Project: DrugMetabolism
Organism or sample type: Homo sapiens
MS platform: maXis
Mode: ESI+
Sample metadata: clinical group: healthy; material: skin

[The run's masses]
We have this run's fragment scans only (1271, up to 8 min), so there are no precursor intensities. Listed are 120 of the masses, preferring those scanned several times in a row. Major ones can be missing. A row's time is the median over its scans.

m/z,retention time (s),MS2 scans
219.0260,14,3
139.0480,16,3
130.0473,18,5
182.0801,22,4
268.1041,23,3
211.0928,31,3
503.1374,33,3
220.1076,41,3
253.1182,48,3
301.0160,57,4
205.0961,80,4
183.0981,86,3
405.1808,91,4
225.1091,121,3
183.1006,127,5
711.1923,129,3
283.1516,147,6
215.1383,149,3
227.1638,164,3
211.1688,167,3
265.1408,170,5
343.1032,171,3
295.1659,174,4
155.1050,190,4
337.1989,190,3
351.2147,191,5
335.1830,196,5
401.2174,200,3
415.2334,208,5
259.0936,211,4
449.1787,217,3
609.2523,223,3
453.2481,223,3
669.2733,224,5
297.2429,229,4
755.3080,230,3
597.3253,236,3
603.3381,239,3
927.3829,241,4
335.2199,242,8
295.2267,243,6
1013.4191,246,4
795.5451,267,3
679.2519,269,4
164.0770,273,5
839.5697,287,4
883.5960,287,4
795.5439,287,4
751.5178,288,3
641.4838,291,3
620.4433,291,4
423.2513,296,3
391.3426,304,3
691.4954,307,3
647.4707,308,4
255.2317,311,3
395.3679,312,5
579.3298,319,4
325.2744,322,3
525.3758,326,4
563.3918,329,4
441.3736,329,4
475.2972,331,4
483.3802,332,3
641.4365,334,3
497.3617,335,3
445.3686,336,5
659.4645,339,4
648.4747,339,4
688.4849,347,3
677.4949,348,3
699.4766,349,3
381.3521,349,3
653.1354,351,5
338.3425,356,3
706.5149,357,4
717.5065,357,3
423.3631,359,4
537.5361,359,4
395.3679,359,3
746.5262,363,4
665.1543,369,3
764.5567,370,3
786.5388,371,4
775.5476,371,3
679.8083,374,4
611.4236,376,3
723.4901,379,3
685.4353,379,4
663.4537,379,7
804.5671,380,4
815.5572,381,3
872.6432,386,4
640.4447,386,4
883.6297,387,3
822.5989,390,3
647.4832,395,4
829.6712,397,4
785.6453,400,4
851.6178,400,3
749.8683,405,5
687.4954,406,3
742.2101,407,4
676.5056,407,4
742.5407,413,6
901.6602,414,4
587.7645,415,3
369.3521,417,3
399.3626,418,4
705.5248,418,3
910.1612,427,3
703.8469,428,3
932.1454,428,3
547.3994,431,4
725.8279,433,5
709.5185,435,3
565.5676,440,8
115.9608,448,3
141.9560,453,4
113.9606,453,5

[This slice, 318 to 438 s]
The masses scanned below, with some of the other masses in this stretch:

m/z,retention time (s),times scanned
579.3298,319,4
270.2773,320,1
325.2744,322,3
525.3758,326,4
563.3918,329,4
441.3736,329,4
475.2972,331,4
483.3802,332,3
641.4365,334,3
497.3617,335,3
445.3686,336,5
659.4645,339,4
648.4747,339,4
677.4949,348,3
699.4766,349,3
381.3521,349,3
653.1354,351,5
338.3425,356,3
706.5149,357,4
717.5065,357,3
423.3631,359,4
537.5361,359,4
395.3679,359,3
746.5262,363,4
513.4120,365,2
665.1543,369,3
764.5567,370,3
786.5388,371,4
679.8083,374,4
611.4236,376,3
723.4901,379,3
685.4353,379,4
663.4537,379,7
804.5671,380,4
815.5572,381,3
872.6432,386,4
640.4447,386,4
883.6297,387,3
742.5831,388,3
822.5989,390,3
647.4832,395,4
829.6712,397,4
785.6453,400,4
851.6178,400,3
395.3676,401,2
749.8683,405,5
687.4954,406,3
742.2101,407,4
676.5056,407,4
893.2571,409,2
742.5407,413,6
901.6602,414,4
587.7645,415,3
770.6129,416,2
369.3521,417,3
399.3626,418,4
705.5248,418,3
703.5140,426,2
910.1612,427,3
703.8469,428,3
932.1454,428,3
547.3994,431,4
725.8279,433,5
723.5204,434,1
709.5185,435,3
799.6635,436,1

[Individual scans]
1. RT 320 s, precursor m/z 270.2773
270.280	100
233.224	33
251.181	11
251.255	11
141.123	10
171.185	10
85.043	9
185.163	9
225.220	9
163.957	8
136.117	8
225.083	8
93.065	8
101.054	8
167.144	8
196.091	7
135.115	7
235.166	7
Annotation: Mass differences fit C2H7N to 225.220.

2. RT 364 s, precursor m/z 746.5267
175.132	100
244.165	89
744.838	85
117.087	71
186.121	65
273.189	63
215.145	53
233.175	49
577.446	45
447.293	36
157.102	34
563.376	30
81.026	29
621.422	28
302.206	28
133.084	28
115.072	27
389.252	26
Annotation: Ion formula probably C36H76NO14+. This spectrum alone may not be enough to confirm it.

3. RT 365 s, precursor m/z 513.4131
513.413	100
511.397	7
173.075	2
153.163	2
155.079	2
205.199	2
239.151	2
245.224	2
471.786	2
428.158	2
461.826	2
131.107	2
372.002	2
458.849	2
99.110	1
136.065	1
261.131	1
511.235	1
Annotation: Ion formula probably C28H58NaO6+. Another ion of the same compound would help confirm this.

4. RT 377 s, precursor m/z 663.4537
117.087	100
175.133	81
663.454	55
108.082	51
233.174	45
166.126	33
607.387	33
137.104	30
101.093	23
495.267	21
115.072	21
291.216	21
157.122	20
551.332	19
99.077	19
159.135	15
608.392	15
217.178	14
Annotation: Composition C42H64O4P+; not identified further. A better scan would help confirm this. Much of the strong signal is not assigned to this ion.

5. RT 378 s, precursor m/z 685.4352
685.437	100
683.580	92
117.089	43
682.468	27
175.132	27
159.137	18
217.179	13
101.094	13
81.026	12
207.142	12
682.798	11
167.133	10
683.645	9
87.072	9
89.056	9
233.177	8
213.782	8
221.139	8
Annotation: Composition C42H63NaO4P+; not identified further. Another ion of the same compound would help confirm this. Much of the strong signal is not assigned to this ion.

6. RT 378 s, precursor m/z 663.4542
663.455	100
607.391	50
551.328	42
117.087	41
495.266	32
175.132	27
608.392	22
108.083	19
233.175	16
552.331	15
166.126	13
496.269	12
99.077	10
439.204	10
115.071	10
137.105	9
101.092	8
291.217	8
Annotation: [M+H]+ of C42H63O4P; best candidate, uncertain: Tris(2,4-di-tert-butylphenyl)phosphate, CC(C)(C)c1ccc(OP(=O)(Oc2ccc(C(C)(C)C)cc2C(C)(C)C)Oc2ccc(C(C)(C)C)cc2C(C)(C)C)c(C(C)(C)C)c1.
Possible structures for C42H63O4P [M+H]+ (probability): 0.52 Tris(2,4-di-tert-butylphenyl)phosphate, CC(C)(C)c1ccc(OP(=O)(Oc2ccc(C(C)(C)C)cc2C(C)(C)C)Oc2ccc(C(C)(C)C)cc2C(C)(C)C)c(C(C)(C)C)c1 | 0.06 tris(2,6-ditert-butylphenyl) phosphate, CC(C)(C)c1cccc(C(C)(C)C)c1OP(=O)(Oc1c(C(C)(C)C)cccc1C(C)(C)C)Oc1c(C(C)(C)C)cccc1C(C)(C)C | 0.42 something else
Peak assignments: 663.455 C42H64O4P+ precursor | 607.391 C38H56O4P+ loss of C4H8 | 551.328 C34H48O4P+ loss of C8H16 | 495.266 C30H40O4P+ loss of C12H24 | 439.204 C26H32O4P+

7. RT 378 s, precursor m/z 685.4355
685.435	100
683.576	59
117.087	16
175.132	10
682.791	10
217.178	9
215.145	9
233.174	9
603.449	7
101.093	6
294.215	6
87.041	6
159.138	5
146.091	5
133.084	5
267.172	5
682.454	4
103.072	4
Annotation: Comes out with scan 6, and together they fit one molecule, C42H63O4P, as [M+H]+ there and [M+Na]+ here. So this ion is probably C42H63NaO4P+.

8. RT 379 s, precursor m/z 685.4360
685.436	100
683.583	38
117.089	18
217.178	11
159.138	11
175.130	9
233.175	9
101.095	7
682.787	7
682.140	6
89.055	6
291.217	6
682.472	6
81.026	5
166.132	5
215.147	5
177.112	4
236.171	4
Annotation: Elutes with scan 6, and together they fit one molecule, C42H63O4P, as [M+H]+ there and [M+Na]+ here. So this ion is probably C42H63NaO4P+.

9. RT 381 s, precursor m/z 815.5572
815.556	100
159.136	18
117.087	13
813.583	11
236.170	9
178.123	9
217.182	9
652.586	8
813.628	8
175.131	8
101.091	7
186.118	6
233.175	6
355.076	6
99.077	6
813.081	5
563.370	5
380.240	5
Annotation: Ion formula probably C46H81NaO8P+. Another ion of the same compound would help confirm this.

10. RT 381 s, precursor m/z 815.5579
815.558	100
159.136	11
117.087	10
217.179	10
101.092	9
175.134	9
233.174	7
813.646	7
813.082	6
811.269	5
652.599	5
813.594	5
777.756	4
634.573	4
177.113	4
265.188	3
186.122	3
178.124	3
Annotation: Ion formula probably C46H81NaO8P+. Another ion of the same compound would help confirm this.

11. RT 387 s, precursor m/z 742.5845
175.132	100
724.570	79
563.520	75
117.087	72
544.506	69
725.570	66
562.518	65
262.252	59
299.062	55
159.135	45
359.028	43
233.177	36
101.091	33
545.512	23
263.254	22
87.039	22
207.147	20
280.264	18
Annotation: Ion formula probably C42H80NO9+.
Peak assignments: 724.570 C42H78NO8+ loss of H2O | 563.520 C40H67O+ | 562.518 C36H68NO3+ loss of C6H12O6 | 544.506 C36H66NO2+ loss of C6H14O7 | 280.264 C18H34NO+ | 262.252 C18H32N+ | 175.132 C9H19O3+

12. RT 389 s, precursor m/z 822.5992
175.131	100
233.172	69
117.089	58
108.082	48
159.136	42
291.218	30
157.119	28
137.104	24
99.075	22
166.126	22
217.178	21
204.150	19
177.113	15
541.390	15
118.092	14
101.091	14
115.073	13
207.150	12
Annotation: By mass alone: 108.082 C7H10N+.

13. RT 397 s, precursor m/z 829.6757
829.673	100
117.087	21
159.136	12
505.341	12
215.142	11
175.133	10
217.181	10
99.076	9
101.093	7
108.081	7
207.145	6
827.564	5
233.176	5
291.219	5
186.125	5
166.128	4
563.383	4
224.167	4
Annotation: By mass alone: 108.081 C7H10N+.

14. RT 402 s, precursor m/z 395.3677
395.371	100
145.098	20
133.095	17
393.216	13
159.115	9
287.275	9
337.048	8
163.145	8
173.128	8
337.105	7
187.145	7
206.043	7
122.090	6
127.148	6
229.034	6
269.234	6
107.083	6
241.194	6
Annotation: By mass alone: 127.148 C9H19+.

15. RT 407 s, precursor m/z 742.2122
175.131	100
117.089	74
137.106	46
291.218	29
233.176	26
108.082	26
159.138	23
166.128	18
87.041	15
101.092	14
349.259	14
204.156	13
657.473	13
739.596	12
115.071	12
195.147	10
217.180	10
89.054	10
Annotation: No annotation.

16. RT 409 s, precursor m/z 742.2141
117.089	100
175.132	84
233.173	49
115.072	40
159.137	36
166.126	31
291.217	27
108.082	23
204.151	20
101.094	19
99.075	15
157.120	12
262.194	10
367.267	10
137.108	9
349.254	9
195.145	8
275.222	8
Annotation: By mass alone: 137.108 C8H13N2+, 108.082 C7H10N+.

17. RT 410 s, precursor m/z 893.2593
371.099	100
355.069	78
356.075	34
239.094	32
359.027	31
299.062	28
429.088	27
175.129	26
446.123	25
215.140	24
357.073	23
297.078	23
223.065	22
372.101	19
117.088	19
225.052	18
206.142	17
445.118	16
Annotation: Reads as siloxane background ion. A better scan would help confirm this.

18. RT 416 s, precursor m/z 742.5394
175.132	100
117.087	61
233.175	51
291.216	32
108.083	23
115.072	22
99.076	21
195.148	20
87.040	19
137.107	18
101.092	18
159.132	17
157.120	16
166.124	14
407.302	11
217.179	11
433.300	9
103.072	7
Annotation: By mass alone: 137.107 C8H13N2+.

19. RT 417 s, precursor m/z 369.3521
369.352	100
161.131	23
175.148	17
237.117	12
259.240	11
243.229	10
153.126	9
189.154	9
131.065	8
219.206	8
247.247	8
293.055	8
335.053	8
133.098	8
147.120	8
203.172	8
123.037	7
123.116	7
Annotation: Composition C27H45+; not identified further. A better scan would help confirm this.

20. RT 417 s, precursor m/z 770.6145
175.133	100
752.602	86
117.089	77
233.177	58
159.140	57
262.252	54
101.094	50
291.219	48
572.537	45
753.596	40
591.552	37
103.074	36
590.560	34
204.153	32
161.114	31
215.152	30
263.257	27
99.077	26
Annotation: Ion formula probably C44H84NO9+.
Peak assignments: 752.602 C44H82NO8+ loss of H2O | 591.552 C42H71O+ | 590.560 C42H72N+ | 572.537 C38H70NO2+ loss of C6H14O7 | 262.252 C18H32N+ | 175.133 C9H19O3+ | 117.089 C6H13O2+ | 103.074 C5H11O2+

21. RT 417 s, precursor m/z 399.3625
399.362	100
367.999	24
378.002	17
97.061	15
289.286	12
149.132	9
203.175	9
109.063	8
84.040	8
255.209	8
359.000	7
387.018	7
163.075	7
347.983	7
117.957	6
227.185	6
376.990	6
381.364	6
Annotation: Ion formula probably C28H47O+. A better scan would help confirm this.

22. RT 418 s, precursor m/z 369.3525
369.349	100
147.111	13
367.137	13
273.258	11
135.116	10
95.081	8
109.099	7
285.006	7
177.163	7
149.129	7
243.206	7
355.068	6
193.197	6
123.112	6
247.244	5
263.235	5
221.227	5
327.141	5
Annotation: Ion formula probably C27H45+.

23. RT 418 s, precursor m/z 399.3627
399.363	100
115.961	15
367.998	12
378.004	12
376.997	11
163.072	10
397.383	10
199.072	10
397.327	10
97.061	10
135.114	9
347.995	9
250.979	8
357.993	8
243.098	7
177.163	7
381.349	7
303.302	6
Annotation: Ion formula probably C28H47O+. A better scan would help confirm this.

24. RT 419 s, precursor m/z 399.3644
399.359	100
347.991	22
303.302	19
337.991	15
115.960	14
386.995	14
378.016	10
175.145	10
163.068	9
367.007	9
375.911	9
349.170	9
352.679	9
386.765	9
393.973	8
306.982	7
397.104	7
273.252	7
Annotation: Ion formula probably C28H47O+. A better scan would help confirm this.

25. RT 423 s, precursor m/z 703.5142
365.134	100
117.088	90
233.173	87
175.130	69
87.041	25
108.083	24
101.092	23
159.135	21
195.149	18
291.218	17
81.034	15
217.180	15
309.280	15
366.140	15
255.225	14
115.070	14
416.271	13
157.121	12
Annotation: Not annotated.

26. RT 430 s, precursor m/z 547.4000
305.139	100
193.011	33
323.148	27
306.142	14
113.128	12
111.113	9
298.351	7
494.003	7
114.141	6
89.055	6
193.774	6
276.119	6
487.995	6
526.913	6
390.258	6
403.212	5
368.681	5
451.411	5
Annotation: Tentatively Tris(2-ethylhexyl)trimellitate, CCCCC(CC)COC(=O)c1ccc(C(=O)OCC(CC)CCCC)c(C(=O)OCC(CC)CCCC)c1 or a related isomer (C33H54O6, [M+H]+).
Possible structures for C33H54O6 [M+H]+ (probability): 0.32 Tris(2-ethylhexyl)trimellitate, CCCCC(CC)COC(=O)c1ccc(C(=O)OCC(CC)CCCC)c(C(=O)OCC(CC)CCCC)c1 | 0.19 trioctyl benzene-1,2,4-tricarboxylate, CCCCCCCCOC(=O)c1ccc(C(=O)OCCCCCCCC)c(C(=O)OCCCCCCCC)c1 | 0.06 tris(2-methylheptyl) benzene-1,2,4-tricarboxylate, CCCCCC(C)COC(=O)c1ccc(C(=O)OCC(C)CCCCC)c(C(=O)OCC(C)CCCCC)c1 | 0.03 CCCCCC(C)COC(=O)c1ccc(C(=O)OCCC(C)CCCC)c(C(=O)OCCCCC(C)CC)c1 | 0.40 something else
Peak assignments: 323.148 C17H23O6+ | 305.139 C17H21O5+ | 193.011 C9H5O5+

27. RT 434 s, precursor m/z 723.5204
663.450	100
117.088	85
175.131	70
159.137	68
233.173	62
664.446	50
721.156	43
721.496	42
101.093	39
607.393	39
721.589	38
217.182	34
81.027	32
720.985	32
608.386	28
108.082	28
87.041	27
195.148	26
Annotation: Mass differences fit C3H9N to 664.446. By mass alone: 108.082 C7H10N+.

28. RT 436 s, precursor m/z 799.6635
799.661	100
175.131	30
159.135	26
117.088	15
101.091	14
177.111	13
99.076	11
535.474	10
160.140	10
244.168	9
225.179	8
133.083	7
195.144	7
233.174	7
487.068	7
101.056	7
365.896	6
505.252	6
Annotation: Ion formula probably C46H92N2O6P+. A better scan would help confirm this.

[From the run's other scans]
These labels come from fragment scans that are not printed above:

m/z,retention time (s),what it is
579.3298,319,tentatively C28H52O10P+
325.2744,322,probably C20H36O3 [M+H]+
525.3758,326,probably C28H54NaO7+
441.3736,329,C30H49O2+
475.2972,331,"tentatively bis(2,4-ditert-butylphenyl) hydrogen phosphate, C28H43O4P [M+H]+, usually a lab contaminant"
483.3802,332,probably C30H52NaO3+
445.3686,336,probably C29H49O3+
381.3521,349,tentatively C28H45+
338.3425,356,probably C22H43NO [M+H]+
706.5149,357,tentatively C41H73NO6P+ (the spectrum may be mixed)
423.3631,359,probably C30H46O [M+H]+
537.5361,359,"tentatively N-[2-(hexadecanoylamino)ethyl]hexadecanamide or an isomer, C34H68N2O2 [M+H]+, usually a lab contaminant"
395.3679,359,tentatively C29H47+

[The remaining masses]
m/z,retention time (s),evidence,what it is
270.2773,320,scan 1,unknown
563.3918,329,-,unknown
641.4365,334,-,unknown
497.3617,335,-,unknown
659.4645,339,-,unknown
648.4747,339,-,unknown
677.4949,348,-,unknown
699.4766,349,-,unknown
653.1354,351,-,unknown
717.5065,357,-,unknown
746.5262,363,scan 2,tentatively C36H76NO14+
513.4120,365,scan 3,tentatively C28H58NaO6+
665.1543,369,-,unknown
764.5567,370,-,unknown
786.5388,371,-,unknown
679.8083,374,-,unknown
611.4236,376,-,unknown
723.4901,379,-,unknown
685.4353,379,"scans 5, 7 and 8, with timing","probably [M+Na]+ of the molecule that gives 663.4537 (tentatively Tris(2,4-di-tert-butylphenyl)phosphate), usually a lab contaminant"
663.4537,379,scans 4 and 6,"tentatively Tris(2,4-di-tert-butylphenyl)phosphate, C42H63O4P [M+H]+, usually a lab contaminant"
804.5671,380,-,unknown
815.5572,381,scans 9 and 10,tentatively C46H81NaO8P+
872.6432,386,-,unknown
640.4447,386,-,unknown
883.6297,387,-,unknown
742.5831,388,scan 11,tentatively C42H80NO9+
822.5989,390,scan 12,unknown
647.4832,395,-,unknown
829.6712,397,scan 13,unknown
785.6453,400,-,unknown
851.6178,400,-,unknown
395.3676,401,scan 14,unknown
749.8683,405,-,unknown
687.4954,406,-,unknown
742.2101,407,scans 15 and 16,unknown
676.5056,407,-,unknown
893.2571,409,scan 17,probably a siloxane background ion
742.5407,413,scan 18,unknown
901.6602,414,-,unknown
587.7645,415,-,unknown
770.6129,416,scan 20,tentatively C44H84NO9+
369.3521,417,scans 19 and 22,probably C27H45+
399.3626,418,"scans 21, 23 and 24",tentatively C28H47O+
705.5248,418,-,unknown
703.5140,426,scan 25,unknown
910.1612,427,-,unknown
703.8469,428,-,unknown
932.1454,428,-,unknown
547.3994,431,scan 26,"tentatively Tris(2-ethylhexyl)trimellitate or an isomer, C33H54O6 [M+H]+, usually a lab contaminant"
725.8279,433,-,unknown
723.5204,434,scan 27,unknown
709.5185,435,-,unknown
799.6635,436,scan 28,tentatively C46H92N2O6P+

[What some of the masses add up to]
- At 379 s, 2 masses probably come from one molecule, tentatively Tris(2,4-di-tert-butylphenyl)phosphate (C42H63O4P), usually a lab contaminant: 663.4537 [M+H]+ and 685.4353 [M+Na]+.